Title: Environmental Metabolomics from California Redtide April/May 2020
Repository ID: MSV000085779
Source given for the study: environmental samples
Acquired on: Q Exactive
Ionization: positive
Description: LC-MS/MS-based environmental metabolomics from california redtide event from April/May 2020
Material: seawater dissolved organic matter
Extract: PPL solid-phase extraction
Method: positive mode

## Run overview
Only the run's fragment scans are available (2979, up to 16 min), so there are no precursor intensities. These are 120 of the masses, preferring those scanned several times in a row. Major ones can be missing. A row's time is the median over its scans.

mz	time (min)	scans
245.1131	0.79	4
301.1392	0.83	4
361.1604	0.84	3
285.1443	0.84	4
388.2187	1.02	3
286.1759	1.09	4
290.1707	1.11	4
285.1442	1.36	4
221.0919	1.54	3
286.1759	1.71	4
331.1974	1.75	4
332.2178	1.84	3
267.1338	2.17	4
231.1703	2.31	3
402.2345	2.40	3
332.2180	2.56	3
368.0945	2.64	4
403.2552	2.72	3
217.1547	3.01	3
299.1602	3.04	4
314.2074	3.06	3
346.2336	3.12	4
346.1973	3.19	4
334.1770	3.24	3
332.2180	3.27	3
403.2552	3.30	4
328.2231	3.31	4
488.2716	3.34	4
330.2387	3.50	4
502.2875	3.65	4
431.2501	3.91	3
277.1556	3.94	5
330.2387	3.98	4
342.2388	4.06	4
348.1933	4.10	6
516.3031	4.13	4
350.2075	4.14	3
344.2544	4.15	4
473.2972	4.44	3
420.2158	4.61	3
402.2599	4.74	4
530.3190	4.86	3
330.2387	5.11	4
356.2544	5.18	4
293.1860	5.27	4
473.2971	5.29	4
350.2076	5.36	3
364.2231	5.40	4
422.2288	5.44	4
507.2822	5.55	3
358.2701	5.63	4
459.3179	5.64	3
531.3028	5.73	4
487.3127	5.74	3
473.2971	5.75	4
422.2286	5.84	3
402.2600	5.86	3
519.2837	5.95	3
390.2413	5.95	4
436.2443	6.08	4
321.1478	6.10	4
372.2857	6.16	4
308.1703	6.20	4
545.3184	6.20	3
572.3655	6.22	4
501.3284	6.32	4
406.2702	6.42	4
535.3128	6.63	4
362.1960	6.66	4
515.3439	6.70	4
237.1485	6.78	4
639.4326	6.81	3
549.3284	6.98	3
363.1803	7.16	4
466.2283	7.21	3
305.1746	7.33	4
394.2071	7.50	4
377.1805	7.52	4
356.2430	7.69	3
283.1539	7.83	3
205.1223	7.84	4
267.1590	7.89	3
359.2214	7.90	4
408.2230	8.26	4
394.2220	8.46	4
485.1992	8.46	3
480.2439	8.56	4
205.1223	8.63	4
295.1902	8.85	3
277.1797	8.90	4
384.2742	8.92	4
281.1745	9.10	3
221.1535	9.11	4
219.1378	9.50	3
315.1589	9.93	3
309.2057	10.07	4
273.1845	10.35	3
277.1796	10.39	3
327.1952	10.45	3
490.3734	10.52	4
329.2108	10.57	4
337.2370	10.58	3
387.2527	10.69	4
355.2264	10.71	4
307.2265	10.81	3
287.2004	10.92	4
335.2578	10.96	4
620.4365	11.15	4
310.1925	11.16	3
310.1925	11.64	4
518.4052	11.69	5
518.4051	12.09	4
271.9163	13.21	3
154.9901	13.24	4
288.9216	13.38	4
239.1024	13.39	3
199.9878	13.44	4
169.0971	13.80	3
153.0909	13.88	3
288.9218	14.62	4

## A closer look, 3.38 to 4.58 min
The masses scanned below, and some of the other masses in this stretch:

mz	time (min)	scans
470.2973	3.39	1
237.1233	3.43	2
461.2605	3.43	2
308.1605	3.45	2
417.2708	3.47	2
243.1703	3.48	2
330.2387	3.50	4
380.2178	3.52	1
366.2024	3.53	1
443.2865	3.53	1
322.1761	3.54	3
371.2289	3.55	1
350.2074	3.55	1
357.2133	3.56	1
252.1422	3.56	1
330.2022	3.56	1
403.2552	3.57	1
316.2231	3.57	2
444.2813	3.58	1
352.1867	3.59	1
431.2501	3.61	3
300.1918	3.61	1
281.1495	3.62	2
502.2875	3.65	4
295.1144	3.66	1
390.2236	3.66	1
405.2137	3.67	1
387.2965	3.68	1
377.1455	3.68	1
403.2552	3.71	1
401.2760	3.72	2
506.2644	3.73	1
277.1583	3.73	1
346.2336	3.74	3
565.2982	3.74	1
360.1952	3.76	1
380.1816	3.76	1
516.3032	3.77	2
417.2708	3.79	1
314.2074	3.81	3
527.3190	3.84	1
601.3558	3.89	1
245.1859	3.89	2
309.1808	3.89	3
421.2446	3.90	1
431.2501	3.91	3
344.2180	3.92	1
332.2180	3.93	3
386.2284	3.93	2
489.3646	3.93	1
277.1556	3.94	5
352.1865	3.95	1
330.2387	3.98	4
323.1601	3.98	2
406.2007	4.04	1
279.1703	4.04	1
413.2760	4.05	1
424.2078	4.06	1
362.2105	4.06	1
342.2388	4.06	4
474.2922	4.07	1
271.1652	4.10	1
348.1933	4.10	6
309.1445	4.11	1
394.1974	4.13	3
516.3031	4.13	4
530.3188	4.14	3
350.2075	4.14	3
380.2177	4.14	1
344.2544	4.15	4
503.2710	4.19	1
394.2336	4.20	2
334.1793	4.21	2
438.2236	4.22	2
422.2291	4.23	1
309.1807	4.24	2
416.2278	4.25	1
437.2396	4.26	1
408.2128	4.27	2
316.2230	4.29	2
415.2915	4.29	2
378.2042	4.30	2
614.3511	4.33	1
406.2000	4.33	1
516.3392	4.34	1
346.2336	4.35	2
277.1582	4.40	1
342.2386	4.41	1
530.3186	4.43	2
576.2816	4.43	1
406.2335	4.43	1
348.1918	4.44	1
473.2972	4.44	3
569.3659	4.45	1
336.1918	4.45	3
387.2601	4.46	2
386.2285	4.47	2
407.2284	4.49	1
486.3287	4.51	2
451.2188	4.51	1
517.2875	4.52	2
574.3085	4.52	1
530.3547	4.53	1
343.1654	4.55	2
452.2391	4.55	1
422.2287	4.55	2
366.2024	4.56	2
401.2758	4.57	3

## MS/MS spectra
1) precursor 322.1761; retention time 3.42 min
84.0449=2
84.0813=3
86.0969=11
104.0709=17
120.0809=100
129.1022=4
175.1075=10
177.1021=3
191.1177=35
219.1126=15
Ion C16H24N3O4+, likely [M+H]+ of C16H23N3O4; structure open. Estimated probability 0.99.
Fragment ions:
- 86.0969 C5H12N+
- 104.0709 C4H10NO2+
- 120.0809 C8H10N+
- 129.1022 C6H13N2O+ (loss of C10H11NO3)
- 175.1075 C7H15N2O3+ (loss of C9H9NO)
- 191.1177 C11H15N2O+ (loss of C5H9NO3)
- 219.1126 C12H15N2O2+ (loss of C4H9NO2)

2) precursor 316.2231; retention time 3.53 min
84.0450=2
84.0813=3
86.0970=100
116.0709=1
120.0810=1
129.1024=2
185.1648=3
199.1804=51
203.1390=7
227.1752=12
Ion C15H30N3O4+, likely [M+H]+ of C15H29N3O4; structure open. Estimated probability 1.00. Class: Polypeptides.
Structure candidates for C15H29N3O4 [M+H]+, most likely first:
- Ile-Ile-Ala, CCC(C)C(N)C(=O)NC(C(=O)NC(C)C(=O)O)C(C)CC 0.09
- Leu-Leu-Ala, CC(C)CC(N)C(=O)NC(CC(C)C)C(=O)NC(C)C(=O)O 0.06
- Ile-Leu-Ala, CCC(C)C(N)C(=O)NC(CC(C)C)C(=O)NC(C)C(=O)O 0.06
- Leu-Ile-Ala, CCC(C)C(NC(=O)C(N)CC(C)C)C(=O)NC(C)C(=O)O 0.05
- none of these 0.74
Fragment ions:
- 86.0970 C5H12N+
- 199.1804 C11H23N2O+ (loss of C4H7NO3)
- 203.1390 C9H19N2O3+ (loss of C6H11NO)
- 227.1752 C12H23N2O2+ (loss of C3H7NO2)

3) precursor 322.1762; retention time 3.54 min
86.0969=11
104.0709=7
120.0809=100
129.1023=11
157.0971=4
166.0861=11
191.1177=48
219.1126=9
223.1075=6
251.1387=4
Ion C16H24N3O4+, likely [M+H]+ of C16H23N3O4; structure open. Estimated probability 0.99.
Fragment ions:
- 86.0969 C5H12N+
- 104.0709 C4H10NO2+
- 120.0809 C8H10N+
- 129.1023 C6H13N2O+ (loss of C10H11NO3)
- 157.0971 C7H13N2O2+ (loss of C9H11NO2)
- 166.0861 C9H12NO2+ (loss of C7H12N2O2)
- 191.1177 C11H15N2O+ (loss of C5H9NO3)
- 219.1126 C12H15N2O2+ (loss of C4H9NO2)
- 223.1075 C11H15N2O3+ (loss of C5H9NO)
- 251.1387 C13H19N2O3+ (loss of C3H5NO)

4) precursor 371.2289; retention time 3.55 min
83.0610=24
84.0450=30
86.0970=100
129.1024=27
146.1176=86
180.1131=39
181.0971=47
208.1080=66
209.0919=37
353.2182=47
Ion C17H31N4O5+, likely [M+H]+ of C17H30N4O5; structure open. Estimated probability 0.99.
Fragment ions:
- 83.0610 C4H7N2+
- 84.0450 C4H6NO+
- 86.0970 C5H12N+
- 129.1024 C6H13N2O+
- 146.1176 C7H16NO2+
- 180.1131 C9H14N3O+ (loss of C8H17NO4)
- 181.0971 C9H13N2O2+ (loss of C8H18N2O3)
- 208.1080 C10H14N3O2+ (loss of C7H17NO3)
- 209.0919 C10H13N2O3+ (loss of C7H18N2O2)
- 353.2182 C17H29N4O4+ (loss of H2O)

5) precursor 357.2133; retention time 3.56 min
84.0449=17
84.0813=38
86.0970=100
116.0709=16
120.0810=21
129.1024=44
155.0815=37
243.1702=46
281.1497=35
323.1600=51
Ion C16H29N4O5+, likely [M+H]+ of C16H28N4O5; structure open. Estimated probability 0.96.
Fragment ions:
- 84.0449 C4H6NO+
- 84.0813 C5H10N+
- 86.0970 C5H12N+
- 116.0709 C5H10NO2+
- 120.0810 C8H10N+
- 129.1024 C6H13N2O+
- 155.0815 C7H11N2O2+
- 243.1702 C12H23N2O3+ (loss of C4H6N2O2)
- 281.1497 C14H21N2O4+ (loss of C2H8N2O)

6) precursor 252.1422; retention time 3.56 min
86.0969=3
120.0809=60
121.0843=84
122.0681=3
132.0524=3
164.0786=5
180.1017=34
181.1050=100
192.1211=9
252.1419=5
The ion is C13H19N2O3+. What was isolated is the M+1 isotope of that ion.

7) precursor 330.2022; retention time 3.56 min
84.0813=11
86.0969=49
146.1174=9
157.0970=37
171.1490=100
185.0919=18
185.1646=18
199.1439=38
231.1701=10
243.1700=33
Ion C15H28N3O5+, likely [M+H]+ of C15H27N3O5; structure open. Estimated probability 0.99.
Fragment ions:
- 84.0813 C5H10N+
- 86.0969 C5H12N+
- 146.1174 C7H16NO2+ (loss of C8H12N2O3)
- 157.0970 C7H13N2O2+ (loss of C8H15NO3)
- 171.1490 C9H19N2O+ (loss of C6H9NO4)
- 185.0919 C8H13N2O3+ (loss of C7H15NO2)
- 185.1646 C10H21N2O+ (loss of C5H7NO4)
- 199.1439 C10H19N2O2+ (loss of C5H9NO3)
- 231.1701 C11H23N2O3+ (loss of C4H5NO2)
- 243.1700 C12H23N2O3+ (loss of C3H5NO2)

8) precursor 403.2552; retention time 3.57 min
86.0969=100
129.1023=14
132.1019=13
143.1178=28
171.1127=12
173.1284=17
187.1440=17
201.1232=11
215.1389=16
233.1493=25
Ion C18H35N4O6+, likely [M+H]+ of C18H34N4O6; structure open. Estimated probability 0.94.
Fragment ions:
- 86.0969 C5H12N+
- 129.1023 C6H13N2O+
- 132.1019 C6H14NO2+
- 143.1178 C7H15N2O+
- 171.1127 C8H15N2O2+
- 173.1284 C8H17N2O2+
- 187.1440 C9H19N2O2+
- 201.1232 C9H17N2O3+
- 215.1389 C10H19N2O3+ (loss of C8H16N2O3)
- 233.1493 C10H21N2O4+ (loss of C8H14N2O2)

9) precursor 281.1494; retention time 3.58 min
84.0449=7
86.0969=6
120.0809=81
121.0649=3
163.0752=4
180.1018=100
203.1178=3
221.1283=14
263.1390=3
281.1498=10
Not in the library, but it fragments like 3-amino-4-((1-methoxy-1-oxo-3-phenylpropan-2-yl)amino)-2-oxobutanoic acid (COC(=O)C(Cc1ccccc1)NCC(N)C(=O)C(=O)O) offset by -13.9793 = +H2 -O. So [M+H]+ of C14H20N2O4. The formula is firmer than the structure.
Fragment ions:
- 84.0449 C4H6NO+ (loss of C10H15NO3)
- 120.0809 C8H10N+ (loss of C6H11NO4)
- 121.0649 C8H9O+ (loss of C6H12N2O3)
- 163.0752 C10H11O2+ (loss of C4H10N2O2)
- 180.1018 C10H14NO2+ (loss of C4H7NO2)
- 203.1178 C12H15N2O+ (loss of C2H6O3)
- 221.1283 C12H17N2O2+ (loss of C2H4O2)
- 263.1390 C14H19N2O3+ (loss of H2O)
- 281.1498 precursor

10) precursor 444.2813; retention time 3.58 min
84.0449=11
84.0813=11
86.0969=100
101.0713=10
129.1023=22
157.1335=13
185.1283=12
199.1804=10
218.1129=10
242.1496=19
Ion C20H38N5O6+, likely [M+H]+ of C20H37N5O6; structure open. Estimated probability 0.90.
Fragment ions:
- 84.0449 C4H6NO+
- 84.0813 C5H10N+
- 86.0969 C5H12N+
- 101.0713 C4H9N2O+
- 129.1023 C6H13N2O+
- 157.1335 C8H17N2O+
- 185.1283 C9H17N2O2+
- 199.1804 C11H23N2O+
- 218.1129 C8H16N3O4+
- 242.1496 C11H20N3O3+

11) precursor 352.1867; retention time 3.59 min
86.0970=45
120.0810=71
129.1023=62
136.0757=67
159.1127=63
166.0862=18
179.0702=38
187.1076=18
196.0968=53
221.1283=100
Ion C17H26N3O5+, likely [M+H]+ of C17H25N3O5; structure open. Estimated probability 0.98.
Fragment ions:
- 86.0970 C5H12N+
- 120.0810 C8H10N+
- 129.1023 C6H13N2O+
- 136.0757 C8H10NO+
- 159.1127 C7H15N2O2+ (loss of C10H11NO3)
- 166.0862 C9H12NO2+ (loss of C8H14N2O3)
- 179.0702 C10H11O3+ (loss of C7H15N3O2)
- 187.1076 C8H15N2O3+ (loss of C9H11NO2)
- 196.0968 C10H14NO3+ (loss of C7H12N2O2)
- 221.1283 C12H17N2O2+ (loss of C5H9NO3)

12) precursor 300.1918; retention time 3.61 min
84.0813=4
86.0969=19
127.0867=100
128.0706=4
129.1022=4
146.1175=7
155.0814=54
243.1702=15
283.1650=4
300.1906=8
Ion C14H26N3O4+, likely [M+H]+ of C14H25N3O4; structure open. Estimated probability 0.98.
Fragment ions:
- 84.0813 C5H10N+
- 86.0969 C5H12N+
- 127.0867 C6H11N2O+ (loss of C8H15NO3)
- 128.0706 C6H10NO2+ (loss of C8H16N2O2)
- 129.1022 C6H13N2O+ (loss of C8H13NO3)
- 146.1175 C7H16NO2+ (loss of C7H10N2O2)
- 155.0814 C7H11N2O2+ (loss of C7H15NO2)
- 243.1702 C12H23N2O3+ (loss of C2H3NO)
- 283.1650 C14H23N2O4+ (loss of NH3)
- 300.1906 precursor

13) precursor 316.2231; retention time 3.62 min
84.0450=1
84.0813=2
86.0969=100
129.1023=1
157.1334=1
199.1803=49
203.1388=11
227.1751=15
Ion C15H30N3O4+, likely [M+H]+ of C15H29N3O4; structure open. Estimated probability 1.00.
Structure candidates for C15H29N3O4 [M+H]+, most likely first:
- Ile-Ile-Ala, CCC(C)C(N)C(=O)NC(C(=O)NC(C)C(=O)O)C(C)CC 0.09
- Leu-Leu-Ala, CC(C)CC(N)C(=O)NC(CC(C)C)C(=O)NC(C)C(=O)O 0.06
- Ile-Leu-Ala, CCC(C)C(N)C(=O)NC(CC(C)C)C(=O)NC(C)C(=O)O 0.06
- Leu-Ile-Ala, CCC(C)C(NC(=O)C(N)CC(C)C)C(=O)NC(C)C(=O)O 0.05
- none of these 0.74
Fragment ions:
- 86.0969 C5H12N+
- 199.1803 C11H23N2O+ (loss of C4H7NO3)
- 203.1388 C9H19N2O3+ (loss of C6H11NO)
- 227.1751 C12H23N2O2+ (loss of C3H7NO2)

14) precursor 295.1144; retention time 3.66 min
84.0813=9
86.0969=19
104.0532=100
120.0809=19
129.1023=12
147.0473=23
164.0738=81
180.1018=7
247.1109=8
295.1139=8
Ion C11H23N2O3S2+, likely [M+H]+ of C11H22N2O3S2; structure open. Estimated probability 0.99. Class: Carboxylic acids and derivatives.
Structure candidates for C11H22N2O3S2 [M+H]+, most likely first:
- COC(=O)C(CCSC)NC(=O)C(N)CCSC (in silico) 0.19
- none of these 0.81
Fragment ions:
- 84.0813 C5H10N+
- 86.0969 C5H12N+
- 104.0532 C4H10NS+ (loss of C7H13NO3S)
- 120.0809 C8H10N+
- 129.1023 C6H13N2O+ (loss of C5H10O2S2)
- 147.0473 C6H11O2S+ (loss of C5H12N2OS)
- 164.0738 C6H14NO2S+ (loss of C5H9NOS)
- 180.1018 C10H14NO2+
- 247.1109 C10H19N2O3S+ (loss of CH4S)
- 295.1139 precursor

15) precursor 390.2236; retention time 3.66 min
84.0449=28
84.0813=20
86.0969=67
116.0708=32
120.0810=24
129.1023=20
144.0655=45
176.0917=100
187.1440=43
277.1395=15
Ion C17H32N3O7+, likely [M+H]+ of C17H31N3O7; structure open. Estimated probability 0.99.
Fragment ions:
- 84.0449 C4H6NO+
- 84.0813 C5H10N+
- 86.0969 C5H12N+
- 116.0708 C5H10NO2+
- 120.0810 C8H10N+
- 129.1023 C6H13N2O+
- 144.0655 C6H10NO3+
- 176.0917 C7H14NO4+
- 187.1440 C9H19N2O2+
- 277.1395 C11H21N2O6+ (loss of C6H11NO)

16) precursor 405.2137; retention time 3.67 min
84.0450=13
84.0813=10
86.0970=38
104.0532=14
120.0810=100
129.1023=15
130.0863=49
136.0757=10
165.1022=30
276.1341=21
Small ions: 165.1022 C9H13N2O+, 136.0757 C8H10NO+, 130.0863 C6H12NO2+, 129.1023 C6H13N2O+, 120.0810 C8H10N+, 86.0970 C5H12N+, 84.0813 C5H10N+, 84.0450 C4H6NO+. No confident formula. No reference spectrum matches.

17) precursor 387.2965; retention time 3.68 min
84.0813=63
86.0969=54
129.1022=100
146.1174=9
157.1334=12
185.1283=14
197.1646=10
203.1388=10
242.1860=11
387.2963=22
Ion C19H39N4O4+, likely [M+H]+ of C19H38N4O4; structure open. Estimated probability 0.98.
Fragment ions:
- 84.0813 C5H10N+
- 86.0969 C5H12N+
- 129.1022 C6H13N2O+
- 146.1174 C7H16NO2+
- 157.1334 C8H17N2O+
- 185.1283 C9H17N2O2+
- 197.1646 C11H21N2O+ (loss of C8H18N2O3)
- 203.1388 C9H19N2O3+ (loss of C10H20N2O)
- 242.1860 C12H24N3O2+ (loss of C7H15NO2)
- 387.2963 precursor

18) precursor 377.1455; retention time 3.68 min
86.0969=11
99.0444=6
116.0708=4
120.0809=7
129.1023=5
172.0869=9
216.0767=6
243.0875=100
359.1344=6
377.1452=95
Tentative: Riboflavin (C17H20N4O6, [M+H]+), Cc1cc2nc3c(=O)[nH]c(=O)nc-3n(CC(O)C(O)C(O)CO)c2cc1C, or a close isomer.
Fragment ions:
- 99.0444 C5H7O2+
- 172.0869 C10H10N3+
- 216.0767 C11H10N3O2+ (loss of C6H11NO4)
- 359.1344 C17H19N4O5+ (loss of H2O)
- 377.1452 precursor

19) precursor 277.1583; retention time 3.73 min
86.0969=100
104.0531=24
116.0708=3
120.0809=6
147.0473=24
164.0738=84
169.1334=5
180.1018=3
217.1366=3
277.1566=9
Level 3: related to the [M+H]+ ion of Leu-met, CSCCC(NC(=O)C(N)CC(C)C)C(=O)O, with +CH2 (+14.0157 Da). Likely C12H24N2O3S, observed as [M+H]+. Suggests one more CH2 (methylated form or homolog). Treat the relationship as a lead only.
Fragment ions:
- 86.0969 C5H12N+ (loss of C7H13NO3S)
- 104.0531 C4H10NS+ (loss of C8H15NO3)
- 116.0708 C5H10NO2+ (loss of C7H15NOS)
- 120.0809 C8H10N+
- 147.0473 C6H11O2S+ (loss of C6H14N2O)
- 164.0738 C6H14NO2S+ (loss of C6H11NO)
- 169.1334 C9H17N2O+ (loss of C3H8O2S)
- 277.1566 precursor

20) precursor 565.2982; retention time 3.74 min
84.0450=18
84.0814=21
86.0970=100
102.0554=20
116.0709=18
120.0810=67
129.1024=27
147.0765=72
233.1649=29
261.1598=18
Small ions: 147.0765 C5H11N2O3+, 129.1024 C6H13N2O+, 120.0810 C8H10N+, 116.0709 C5H10NO2+, 102.0554 C4H8NO2+, 86.0970 C5H12N+, 84.0814 C5H10N+, 84.0450 C4H6NO+. Tentative formulas, best first: C26H41N6O8+, score 0.10. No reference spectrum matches.

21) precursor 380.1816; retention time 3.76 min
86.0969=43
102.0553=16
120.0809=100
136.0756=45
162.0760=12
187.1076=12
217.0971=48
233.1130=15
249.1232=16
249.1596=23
Ion C18H26N3O6+, likely [M+H]+ of C18H25N3O6; structure open. Estimated probability 0.98.
Fragment ions:
- 86.0969 C5H12N+
- 102.0553 C4H8NO2+
- 120.0809 C8H10N+
- 136.0756 C8H10NO+
- 162.0760 C6H12NO4+
- 187.1076 C8H15N2O3+ (loss of C10H11NO3)
- 217.0971 C12H13N2O2+ (loss of C6H13NO4)
- 233.1130 C9H17N2O5+ (loss of C9H9NO)
- 249.1232 C13H17N2O3+ (loss of C5H9NO3)
- 249.1596 C14H21N2O2+ (loss of C4H5NO4)

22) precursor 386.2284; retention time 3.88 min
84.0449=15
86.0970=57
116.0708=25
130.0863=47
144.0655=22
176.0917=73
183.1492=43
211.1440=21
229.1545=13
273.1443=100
Ion C18H32N3O6+, likely [M+H]+ of C18H31N3O6; structure open. Estimated probability 1.00.
Fragment ions:
- 84.0449 C4H6NO+
- 86.0970 C5H12N+
- 116.0708 C5H10NO2+
- 130.0863 C6H12NO2+
- 144.0655 C6H10NO3+
- 176.0917 C7H14NO4+
- 183.1492 C10H19N2O+
- 211.1440 C11H19N2O2+ (loss of C7H13NO4)
- 229.1545 C11H21N2O3+ (loss of C7H11NO3)
- 273.1443 C12H21N2O5+ (loss of C6H11NO)

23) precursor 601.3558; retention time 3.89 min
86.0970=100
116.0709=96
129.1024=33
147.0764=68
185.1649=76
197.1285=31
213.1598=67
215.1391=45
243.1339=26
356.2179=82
Ion C27H49N6O9+, likely [M+H]+ of C27H48N6O9; structure open. Estimated probability 0.99.
Fragment ions:
- 86.0970 C5H12N+
- 116.0709 C5H10NO2+
- 129.1024 C6H13N2O+
- 147.0764 C5H11N2O3+
- 185.1649 C10H21N2O+
- 197.1285 C10H17N2O2+
- 213.1598 C11H21N2O2+
- 215.1391 C10H19N2O3+
- 243.1339 C11H19N2O4+
- 356.2179 C17H30N3O5+

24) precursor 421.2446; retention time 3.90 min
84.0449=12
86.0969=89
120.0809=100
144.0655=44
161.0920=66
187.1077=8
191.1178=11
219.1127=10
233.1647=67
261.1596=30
Ion C21H33N4O5+, likely [M+H]+ of C21H32N4O5; structure open. Estimated probability 0.99.
Fragment ions:
- 84.0449 C4H6NO+
- 86.0969 C5H12N+
- 120.0809 C8H10N+
- 144.0655 C6H10NO3+
- 161.0920 C6H13N2O3+
- 187.1077 C8H15N2O3+
- 191.1178 C11H15N2O+
- 219.1127 C12H15N2O2+
- 233.1647 C14H21N2O+ (loss of C7H12N2O4)
- 261.1596 C15H21N2O2+ (loss of C6H12N2O3)

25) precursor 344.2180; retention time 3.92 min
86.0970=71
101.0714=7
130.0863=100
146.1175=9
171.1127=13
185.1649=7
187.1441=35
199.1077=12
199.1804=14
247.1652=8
Ion C16H30N3O5+, likely [M+H]+ of C16H29N3O5; structure open. Estimated probability 1.00. Class: Carboxylic acids and derivatives.
Fragment ions:
- 86.0970 C5H12N+
- 101.0714 C4H9N2O+
- 130.0863 C6H12NO2+
- 146.1175 C7H16NO2+ (loss of C9H14N2O3)
- 171.1127 C8H15N2O2+ (loss of C8H15NO3)
- 185.1649 C10H21N2O+ (loss of C6H9NO4)
- 187.1441 C9H19N2O2+ (loss of C7H11NO3)
- 199.1077 C9H15N2O3+ (loss of C7H15NO2)
- 199.1804 C11H23N2O+ (loss of C5H7NO4)
- 247.1652 C11H23N2O4+ (loss of C5H7NO)

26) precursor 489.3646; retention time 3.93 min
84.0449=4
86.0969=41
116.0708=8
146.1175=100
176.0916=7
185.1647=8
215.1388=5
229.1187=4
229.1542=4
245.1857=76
The ion is C24H49N4O6+. Estimated probability 0.99.
Fragment ions:
- 84.0449 C4H6NO+
- 86.0969 C5H12N+
- 116.0708 C5H10NO2+
- 146.1175 C7H16NO2+
- 176.0916 C7H14NO4+
- 185.1647 C10H21N2O+
- 215.1388 C10H19N2O3+
- 245.1857 C12H25N2O3+

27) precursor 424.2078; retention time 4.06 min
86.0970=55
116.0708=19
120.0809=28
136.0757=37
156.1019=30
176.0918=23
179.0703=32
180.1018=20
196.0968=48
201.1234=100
Ion C20H30N3O7+, likely [M+H]+ of C20H29N3O7; structure open. Estimated probability 0.99. Class: Polypeptides.
Fragment ions:
- 86.0970 C5H12N+
- 116.0708 C5H10NO2+
- 120.0809 C8H10N+
- 136.0757 C8H10NO+
- 156.1019 C8H14NO2+
- 176.0918 C7H14NO4+
- 179.0703 C10H11O3+
- 180.1018 C10H14NO2+
- 196.0968 C10H14NO3+
- 201.1234 C9H17N2O3+

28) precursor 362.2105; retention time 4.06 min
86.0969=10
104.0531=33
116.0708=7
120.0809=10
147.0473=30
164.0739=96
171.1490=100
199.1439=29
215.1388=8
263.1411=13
Ion C16H32N3O4S+, likely [M+H]+ of C16H31N3O4S; structure open. Estimated probability 0.99.
Fragment ions:
- 86.0969 C5H12N+
- 104.0531 C4H10NS+
- 116.0708 C5H10NO2+
- 120.0809 C8H10N+
- 147.0473 C6H11O2S+
- 164.0739 C6H14NO2S+ (loss of C10H18N2O2)
- 171.1490 C9H19N2O+ (loss of C7H13NO3S)
- 199.1439 C10H19N2O2+ (loss of C6H13NO2S)
- 215.1388 C10H19N2O3+ (loss of C6H13NOS)

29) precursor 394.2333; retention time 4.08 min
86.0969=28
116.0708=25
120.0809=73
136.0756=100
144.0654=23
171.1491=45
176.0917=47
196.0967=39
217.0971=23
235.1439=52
Ion C20H32N3O5+, likely [M+H]+ of C20H31N3O5; structure open. Estimated probability 1.00.
Fragment ions:
- 86.0969 C5H12N+
- 116.0708 C5H10NO2+
- 120.0809 C8H10N+
- 136.0756 C8H10NO+
- 144.0654 C6H10NO3+
- 171.1491 C9H19N2O+
- 176.0917 C7H14NO4+
- 196.0967 C10H14NO3+ (loss of C10H18N2O2)
- 217.0971 C12H13N2O2+ (loss of C8H19NO3)
- 235.1439 C13H19N2O2+ (loss of C7H13NO3)

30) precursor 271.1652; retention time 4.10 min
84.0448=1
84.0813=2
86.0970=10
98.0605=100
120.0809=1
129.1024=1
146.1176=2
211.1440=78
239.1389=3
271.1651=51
Best ion formula, uncertain: C13H23N2O4+. Estimated probability 0.82.
Fragment ions:
- 86.0970 C5H12N+ (loss of C8H11NO4)
- 98.0605 C5H8NO+ (loss of C8H15NO3)
- 211.1440 C11H19N2O2+ (loss of C2H4O2)
- 271.1651 precursor

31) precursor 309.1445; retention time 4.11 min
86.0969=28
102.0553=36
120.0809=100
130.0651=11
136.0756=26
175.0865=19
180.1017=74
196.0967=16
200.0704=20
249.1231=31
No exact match. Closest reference: 3-amino-4-((1-methoxy-1-oxo-3-phenylpropan-2-yl)amino)-2-oxobutanoic acid, COC(=O)C(Cc1ccccc1)NCC(N)C(=O)C(=O)O ([M+H]+ 295.1288), shifted by +14.0157 (+CH2). Ion C15H21N2O5+, neutral C15H20N2O5. Probably one more CH2 (methylated form or homolog); the site is not known. The formula is firmer than the structure.
Fragment ions:
- 102.0553 C4H8NO2+
- 120.0809 C8H10N+ (loss of C7H11NO5)
- 130.0651 C9H8N+ (loss of C6H13NO5)
- 175.0865 C10H11N2O+ (loss of C5H10O4)
- 180.1017 C10H14NO2+ (loss of C5H7NO3)
- 200.0704 C12H10NO2+
- 249.1231 C13H17N2O3+ (loss of C2H4O2)

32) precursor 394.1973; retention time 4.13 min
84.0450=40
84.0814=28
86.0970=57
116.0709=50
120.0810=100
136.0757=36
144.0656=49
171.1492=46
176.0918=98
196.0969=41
Ion C19H28N3O6+, likely [M+H]+ of C19H27N3O6; structure open. Estimated probability 0.97.
Fragment ions:
- 84.0450 C4H6NO+
- 84.0814 C5H10N+
- 86.0970 C5H12N+
- 116.0709 C5H10NO2+
- 120.0810 C8H10N+
- 136.0757 C8H10NO+
- 144.0656 C6H10NO3+
- 171.1492 C9H19N2O+
- 176.0918 C7H14NO4+
- 196.0969 C10H14NO3+ (loss of C9H14N2O3)

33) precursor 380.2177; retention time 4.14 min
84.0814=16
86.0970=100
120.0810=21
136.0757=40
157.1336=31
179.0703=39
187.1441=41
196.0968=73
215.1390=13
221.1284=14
Ion C19H30N3O5+, likely [M+H]+ of C19H29N3O5; structure open. Estimated probability 0.99. Class: Polypeptides.
Fragment ions:
- 84.0814 C5H10N+
- 86.0970 C5H12N+
- 120.0810 C8H10N+
- 136.0757 C8H10NO+
- 157.1336 C8H17N2O+
- 179.0703 C10H11O3+
- 187.1441 C9H19N2O2+ (loss of C10H11NO3)
- 196.0968 C10H14NO3+ (loss of C9H16N2O2)
- 215.1390 C10H19N2O3+ (loss of C9H11NO2)
- 221.1284 C12H17N2O2+ (loss of C7H13NO3)

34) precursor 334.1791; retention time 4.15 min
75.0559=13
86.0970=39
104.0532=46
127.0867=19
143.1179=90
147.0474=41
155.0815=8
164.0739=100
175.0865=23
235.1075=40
Ion C14H28N3O4S+, likely [M+H]+ of C14H27N3O4S; structure open. Estimated probability 0.98.
Fragment ions:
- 75.0559 C2H7N2O+
- 86.0970 C5H12N+
- 104.0532 C4H10NS+
- 127.0867 C6H11N2O+
- 143.1179 C7H15N2O+ (loss of C7H13NO3S)
- 147.0474 C6H11O2S+ (loss of C8H17N3O2)
- 155.0815 C7H11N2O2+ (loss of C7H17NO2S)
- 164.0739 C6H14NO2S+ (loss of C8H14N2O2)
- 175.0865 C10H11N2O+

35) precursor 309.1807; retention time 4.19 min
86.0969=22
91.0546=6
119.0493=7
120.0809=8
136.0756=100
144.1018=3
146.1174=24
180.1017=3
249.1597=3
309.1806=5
Level 3: related to the [M+H]+ ion of H-Tyr-Leu-OH, CC(C)CC(NC(=O)C(N)Cc1ccc(O)cc1)C(=O)O, with +CH2 (+14.0157 Da). Formula C16H24N2O4, [M+H]+. Likely change: one more CH2 (methylated form or homolog). The scaffold is a hypothesis.
Fragment ions:
- 86.0969 C5H12N+
- 91.0546 C7H7+
- 119.0493 C8H7O+ (loss of C8H18N2O3)
- 120.0809 C8H10N+ (loss of C8H15NO4)
- 136.0756 C8H10NO+ (loss of C8H15NO3)
- 144.1018 C7H14NO2+ (loss of C9H11NO2)
- 146.1174 C7H16NO2+ (loss of C9H9NO2)
- 180.1017 C10H14NO2+ (loss of C6H11NO2)
- 249.1597 C14H21N2O2+ (loss of C2H4O2)
- 309.1806 precursor

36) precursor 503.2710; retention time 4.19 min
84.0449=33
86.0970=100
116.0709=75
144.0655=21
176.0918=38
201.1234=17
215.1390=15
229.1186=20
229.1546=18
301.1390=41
Small ions: 144.0655 C6H10NO3+, 116.0709 C5H10NO2+, 86.0970 C5H12N+, 84.0449 C4H6NO+. Tentative formulas, best first: C22H39N4O9+, score 0.22. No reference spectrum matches.

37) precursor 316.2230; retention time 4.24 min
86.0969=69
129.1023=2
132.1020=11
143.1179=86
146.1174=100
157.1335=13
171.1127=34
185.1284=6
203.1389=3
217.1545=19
Ion C15H30N3O4+, likely [M+H]+ of C15H29N3O4; structure open. This scan alone may not settle the call. Estimated probability 0.88.
Structure candidates for C15H29N3O4 [M+H]+, most likely first:
- Leu-Ala-Leu, CC(C)CC(N)C(=O)NC(C)C(=O)NC(CC(C)C)C(=O)O 0.11
- none of these 0.89
Fragment ions:
- 86.0969 C5H12N+
- 132.1020 C6H14NO2+ (loss of C9H16N2O2)
- 143.1179 C7H15N2O+ (loss of C8H15NO3)
- 146.1174 C7H16NO2+ (loss of C8H14N2O2)
- 157.1335 C8H17N2O+ (loss of C7H13NO3)
- 171.1127 C8H15N2O2+ (loss of C7H15NO2)
- 185.1284 C9H17N2O2+ (loss of C6H13NO2)
- 217.1545 C10H21N2O3+ (loss of C5H9NO)

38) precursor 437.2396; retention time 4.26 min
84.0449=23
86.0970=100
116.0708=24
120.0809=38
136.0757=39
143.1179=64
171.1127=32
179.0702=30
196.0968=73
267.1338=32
Ion C21H33N4O6+, likely [M+H]+ of C21H32N4O6; structure open. Estimated probability 0.95. Class: Polypeptides.
Fragment ions:
- 84.0449 C4H6NO+
- 86.0970 C5H12N+
- 116.0708 C5H10NO2+
- 120.0809 C8H10N+
- 136.0757 C8H10NO+
- 143.1179 C7H15N2O+
- 171.1127 C8H15N2O2+
- 179.0702 C10H11O3+
- 196.0968 C10H14NO3+
- 267.1338 C13H19N2O4+ (loss of C8H14N2O2)

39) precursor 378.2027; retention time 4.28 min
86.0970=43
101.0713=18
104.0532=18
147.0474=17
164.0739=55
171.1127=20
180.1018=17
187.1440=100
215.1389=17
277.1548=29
Small ions: 171.1127 C8H15N2O2+, 101.0713 C4H9N2O+, 86.0970 C5H12N+. No confident formula. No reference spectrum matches.

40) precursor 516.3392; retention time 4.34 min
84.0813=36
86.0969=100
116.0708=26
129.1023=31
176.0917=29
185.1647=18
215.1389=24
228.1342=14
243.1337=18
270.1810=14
Best ion formula, uncertain: C24H46N5O7+. The call may need more than this one scan. Estimated probability 0.71.
Fragment ions:
- 84.0813 C5H10N+
- 86.0969 C5H12N+
- 116.0708 C5H10NO2+
- 129.1023 C6H13N2O+
- 176.0917 C7H14NO4+
- 185.1647 C10H21N2O+
- 215.1389 C10H19N2O3+
- 228.1342 C10H18N3O3+
- 243.1337 C11H19N2O4+
- 270.1810 C13H24N3O3+

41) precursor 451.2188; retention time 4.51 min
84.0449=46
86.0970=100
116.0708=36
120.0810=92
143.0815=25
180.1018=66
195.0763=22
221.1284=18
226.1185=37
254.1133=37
Ion C21H31N4O7+, likely [M+H]+ of C21H30N4O7; structure open. Estimated probability 0.75.
Fragment ions:
- 84.0449 C4H6NO+
- 86.0970 C5H12N+
- 116.0708 C5H10NO2+
- 120.0810 C8H10N+
- 143.0815 C6H11N2O2+
- 180.1018 C10H14NO2+
- 195.0763 C9H11N2O3+
- 221.1284 C12H17N2O2+
- 226.1185 C10H16N3O3+
- 254.1133 C11H16N3O4+ (loss of C10H15NO3)

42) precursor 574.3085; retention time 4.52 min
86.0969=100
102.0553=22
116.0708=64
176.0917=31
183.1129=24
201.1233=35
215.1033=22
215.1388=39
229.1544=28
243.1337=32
Small ions: 116.0708 C5H10NO2+, 102.0553 C4H8NO2+, 86.0969 C5H12N+. No confident formula. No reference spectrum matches.

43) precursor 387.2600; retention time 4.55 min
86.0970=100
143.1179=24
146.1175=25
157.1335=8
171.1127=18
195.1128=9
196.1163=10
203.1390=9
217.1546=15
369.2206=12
Ion C18H35N4O5+, likely [M+H]+ of C18H34N4O5; structure open. Estimated probability 0.80.
Fragment ions:
- 86.0970 C5H12N+
- 143.1179 C7H15N2O+
- 146.1175 C7H16NO2+
- 157.1335 C8H17N2O+
- 171.1127 C8H15N2O2+
- 195.1128 C10H15N2O2+ (loss of C8H20N2O3)
- 203.1390 C9H19N2O3+ (loss of C9H16N2O2)
- 217.1546 C10H21N2O3+ (loss of C8H14N2O2)

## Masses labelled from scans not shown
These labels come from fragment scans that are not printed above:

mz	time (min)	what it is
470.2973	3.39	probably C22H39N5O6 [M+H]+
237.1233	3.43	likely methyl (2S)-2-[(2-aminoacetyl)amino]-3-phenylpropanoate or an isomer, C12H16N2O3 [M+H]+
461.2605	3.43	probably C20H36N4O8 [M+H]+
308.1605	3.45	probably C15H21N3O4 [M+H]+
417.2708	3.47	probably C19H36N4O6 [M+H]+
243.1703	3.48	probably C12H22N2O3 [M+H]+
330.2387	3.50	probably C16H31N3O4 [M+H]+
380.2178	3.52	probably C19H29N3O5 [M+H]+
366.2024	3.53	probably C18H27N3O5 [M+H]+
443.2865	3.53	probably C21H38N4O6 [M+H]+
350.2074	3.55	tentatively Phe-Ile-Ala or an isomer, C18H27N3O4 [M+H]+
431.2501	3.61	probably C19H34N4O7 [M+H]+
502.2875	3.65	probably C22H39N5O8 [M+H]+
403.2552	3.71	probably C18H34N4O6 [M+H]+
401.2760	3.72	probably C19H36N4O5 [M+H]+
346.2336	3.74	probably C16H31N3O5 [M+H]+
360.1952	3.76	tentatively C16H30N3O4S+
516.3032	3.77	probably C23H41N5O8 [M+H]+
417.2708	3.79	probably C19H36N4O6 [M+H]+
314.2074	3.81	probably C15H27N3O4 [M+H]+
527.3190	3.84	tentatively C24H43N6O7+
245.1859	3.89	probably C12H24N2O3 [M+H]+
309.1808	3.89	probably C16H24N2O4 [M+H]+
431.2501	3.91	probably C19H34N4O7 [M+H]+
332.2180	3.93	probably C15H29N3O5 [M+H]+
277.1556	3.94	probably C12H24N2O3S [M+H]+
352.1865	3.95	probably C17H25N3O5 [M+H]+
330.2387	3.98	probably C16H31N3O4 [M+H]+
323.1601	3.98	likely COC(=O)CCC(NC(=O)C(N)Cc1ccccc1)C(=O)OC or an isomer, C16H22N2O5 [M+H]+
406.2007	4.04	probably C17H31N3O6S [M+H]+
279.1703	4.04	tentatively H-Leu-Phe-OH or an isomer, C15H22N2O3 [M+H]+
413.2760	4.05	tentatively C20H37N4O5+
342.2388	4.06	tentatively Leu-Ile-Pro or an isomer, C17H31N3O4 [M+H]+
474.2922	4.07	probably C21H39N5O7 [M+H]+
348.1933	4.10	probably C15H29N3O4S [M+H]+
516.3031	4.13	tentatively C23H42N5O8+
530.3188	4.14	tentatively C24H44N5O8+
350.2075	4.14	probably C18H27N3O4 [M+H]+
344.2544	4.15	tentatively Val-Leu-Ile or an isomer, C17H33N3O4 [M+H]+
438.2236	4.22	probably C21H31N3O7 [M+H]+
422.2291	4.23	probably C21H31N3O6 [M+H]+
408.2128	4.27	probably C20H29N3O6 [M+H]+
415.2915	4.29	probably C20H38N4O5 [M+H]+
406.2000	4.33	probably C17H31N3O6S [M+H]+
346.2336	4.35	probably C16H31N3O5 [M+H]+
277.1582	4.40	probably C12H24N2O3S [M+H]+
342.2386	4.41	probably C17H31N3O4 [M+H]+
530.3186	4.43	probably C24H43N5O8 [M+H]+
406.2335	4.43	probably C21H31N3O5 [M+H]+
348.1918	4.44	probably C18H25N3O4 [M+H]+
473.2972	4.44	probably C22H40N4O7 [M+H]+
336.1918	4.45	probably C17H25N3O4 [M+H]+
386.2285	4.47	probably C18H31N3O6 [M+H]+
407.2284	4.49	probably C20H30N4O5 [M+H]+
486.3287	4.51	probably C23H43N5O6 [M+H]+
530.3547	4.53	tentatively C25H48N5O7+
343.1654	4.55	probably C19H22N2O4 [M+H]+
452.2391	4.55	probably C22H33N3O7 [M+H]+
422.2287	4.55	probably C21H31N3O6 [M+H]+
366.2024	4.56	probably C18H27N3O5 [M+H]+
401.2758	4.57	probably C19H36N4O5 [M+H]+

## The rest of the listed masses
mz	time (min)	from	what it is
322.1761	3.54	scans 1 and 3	probably C16H23N3O4 [M+H]+
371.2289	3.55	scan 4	probably C17H30N4O5 [M+H]+
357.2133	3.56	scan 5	probably C16H28N4O5 [M+H]+
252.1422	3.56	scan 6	perhaps an isotope peak of C13H19N2O3+
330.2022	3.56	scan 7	probably C15H27N3O5 [M+H]+
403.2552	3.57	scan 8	probably C18H34N4O6 [M+H]+
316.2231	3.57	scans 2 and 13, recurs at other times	probably C15H29N3O4 [M+H]+ (perhaps background, or a peak's tail)
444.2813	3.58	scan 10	probably C20H37N5O6 [M+H]+
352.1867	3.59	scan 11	probably C17H25N3O5 [M+H]+
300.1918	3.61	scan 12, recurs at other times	probably C14H25N3O4 [M+H]+ (perhaps background, or a peak's tail)
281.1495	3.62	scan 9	probably C14H20N2O4 [M+H]+
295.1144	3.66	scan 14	probably C11H22N2O3S2 [M+H]+
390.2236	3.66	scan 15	probably C17H31N3O7 [M+H]+
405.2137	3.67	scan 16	unknown
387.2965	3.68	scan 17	probably C19H38N4O4 [M+H]+
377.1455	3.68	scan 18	tentatively Riboflavin or an isomer, C17H20N4O6 [M+H]+
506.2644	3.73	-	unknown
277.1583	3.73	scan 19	probably C12H24N2O3S [M+H]+
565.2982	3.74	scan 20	unknown
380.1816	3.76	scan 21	probably C18H25N3O6 [M+H]+
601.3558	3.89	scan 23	probably C27H48N6O9 [M+H]+
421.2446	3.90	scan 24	probably C21H32N4O5 [M+H]+
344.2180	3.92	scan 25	probably C16H29N3O5 [M+H]+
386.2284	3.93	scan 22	probably C18H31N3O6 [M+H]+
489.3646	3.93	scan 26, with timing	probably [2M+H]+ of the molecule that gives 245.1859 (C12H24N2O3)
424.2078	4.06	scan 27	probably C20H29N3O7 [M+H]+
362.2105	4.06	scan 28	probably C16H31N3O4S [M+H]+
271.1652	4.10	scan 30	tentatively C13H23N2O4+
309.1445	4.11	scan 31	probably C15H20N2O5 [M+H]+
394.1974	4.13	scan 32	probably C19H27N3O6 [M+H]+
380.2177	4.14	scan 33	probably C19H29N3O5 [M+H]+
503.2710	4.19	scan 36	unknown
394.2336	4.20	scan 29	probably C20H31N3O5 [M+H]+
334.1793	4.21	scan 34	probably C14H27N3O4S [M+H]+
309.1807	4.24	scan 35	probably C16H24N2O4 [M+H]+
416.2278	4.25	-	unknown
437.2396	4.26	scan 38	probably C21H32N4O6 [M+H]+
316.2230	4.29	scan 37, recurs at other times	probably C15H29N3O4 [M+H]+ (perhaps background, or a peak's tail)
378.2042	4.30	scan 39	unknown
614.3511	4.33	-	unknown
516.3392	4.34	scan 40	tentatively C24H46N5O7+
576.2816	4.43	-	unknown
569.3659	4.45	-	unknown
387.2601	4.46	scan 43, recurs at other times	probably C18H34N4O5 [M+H]+ (perhaps background, or a peak's tail)
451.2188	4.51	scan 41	probably C21H30N4O7 [M+H]+
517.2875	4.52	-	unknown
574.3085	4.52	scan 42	unknown

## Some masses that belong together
- At 3.89 min, 2 masses probably come from one molecule, C12H24N2O3: 245.1859 [M+H]+ and 489.3646 [2M+H]+.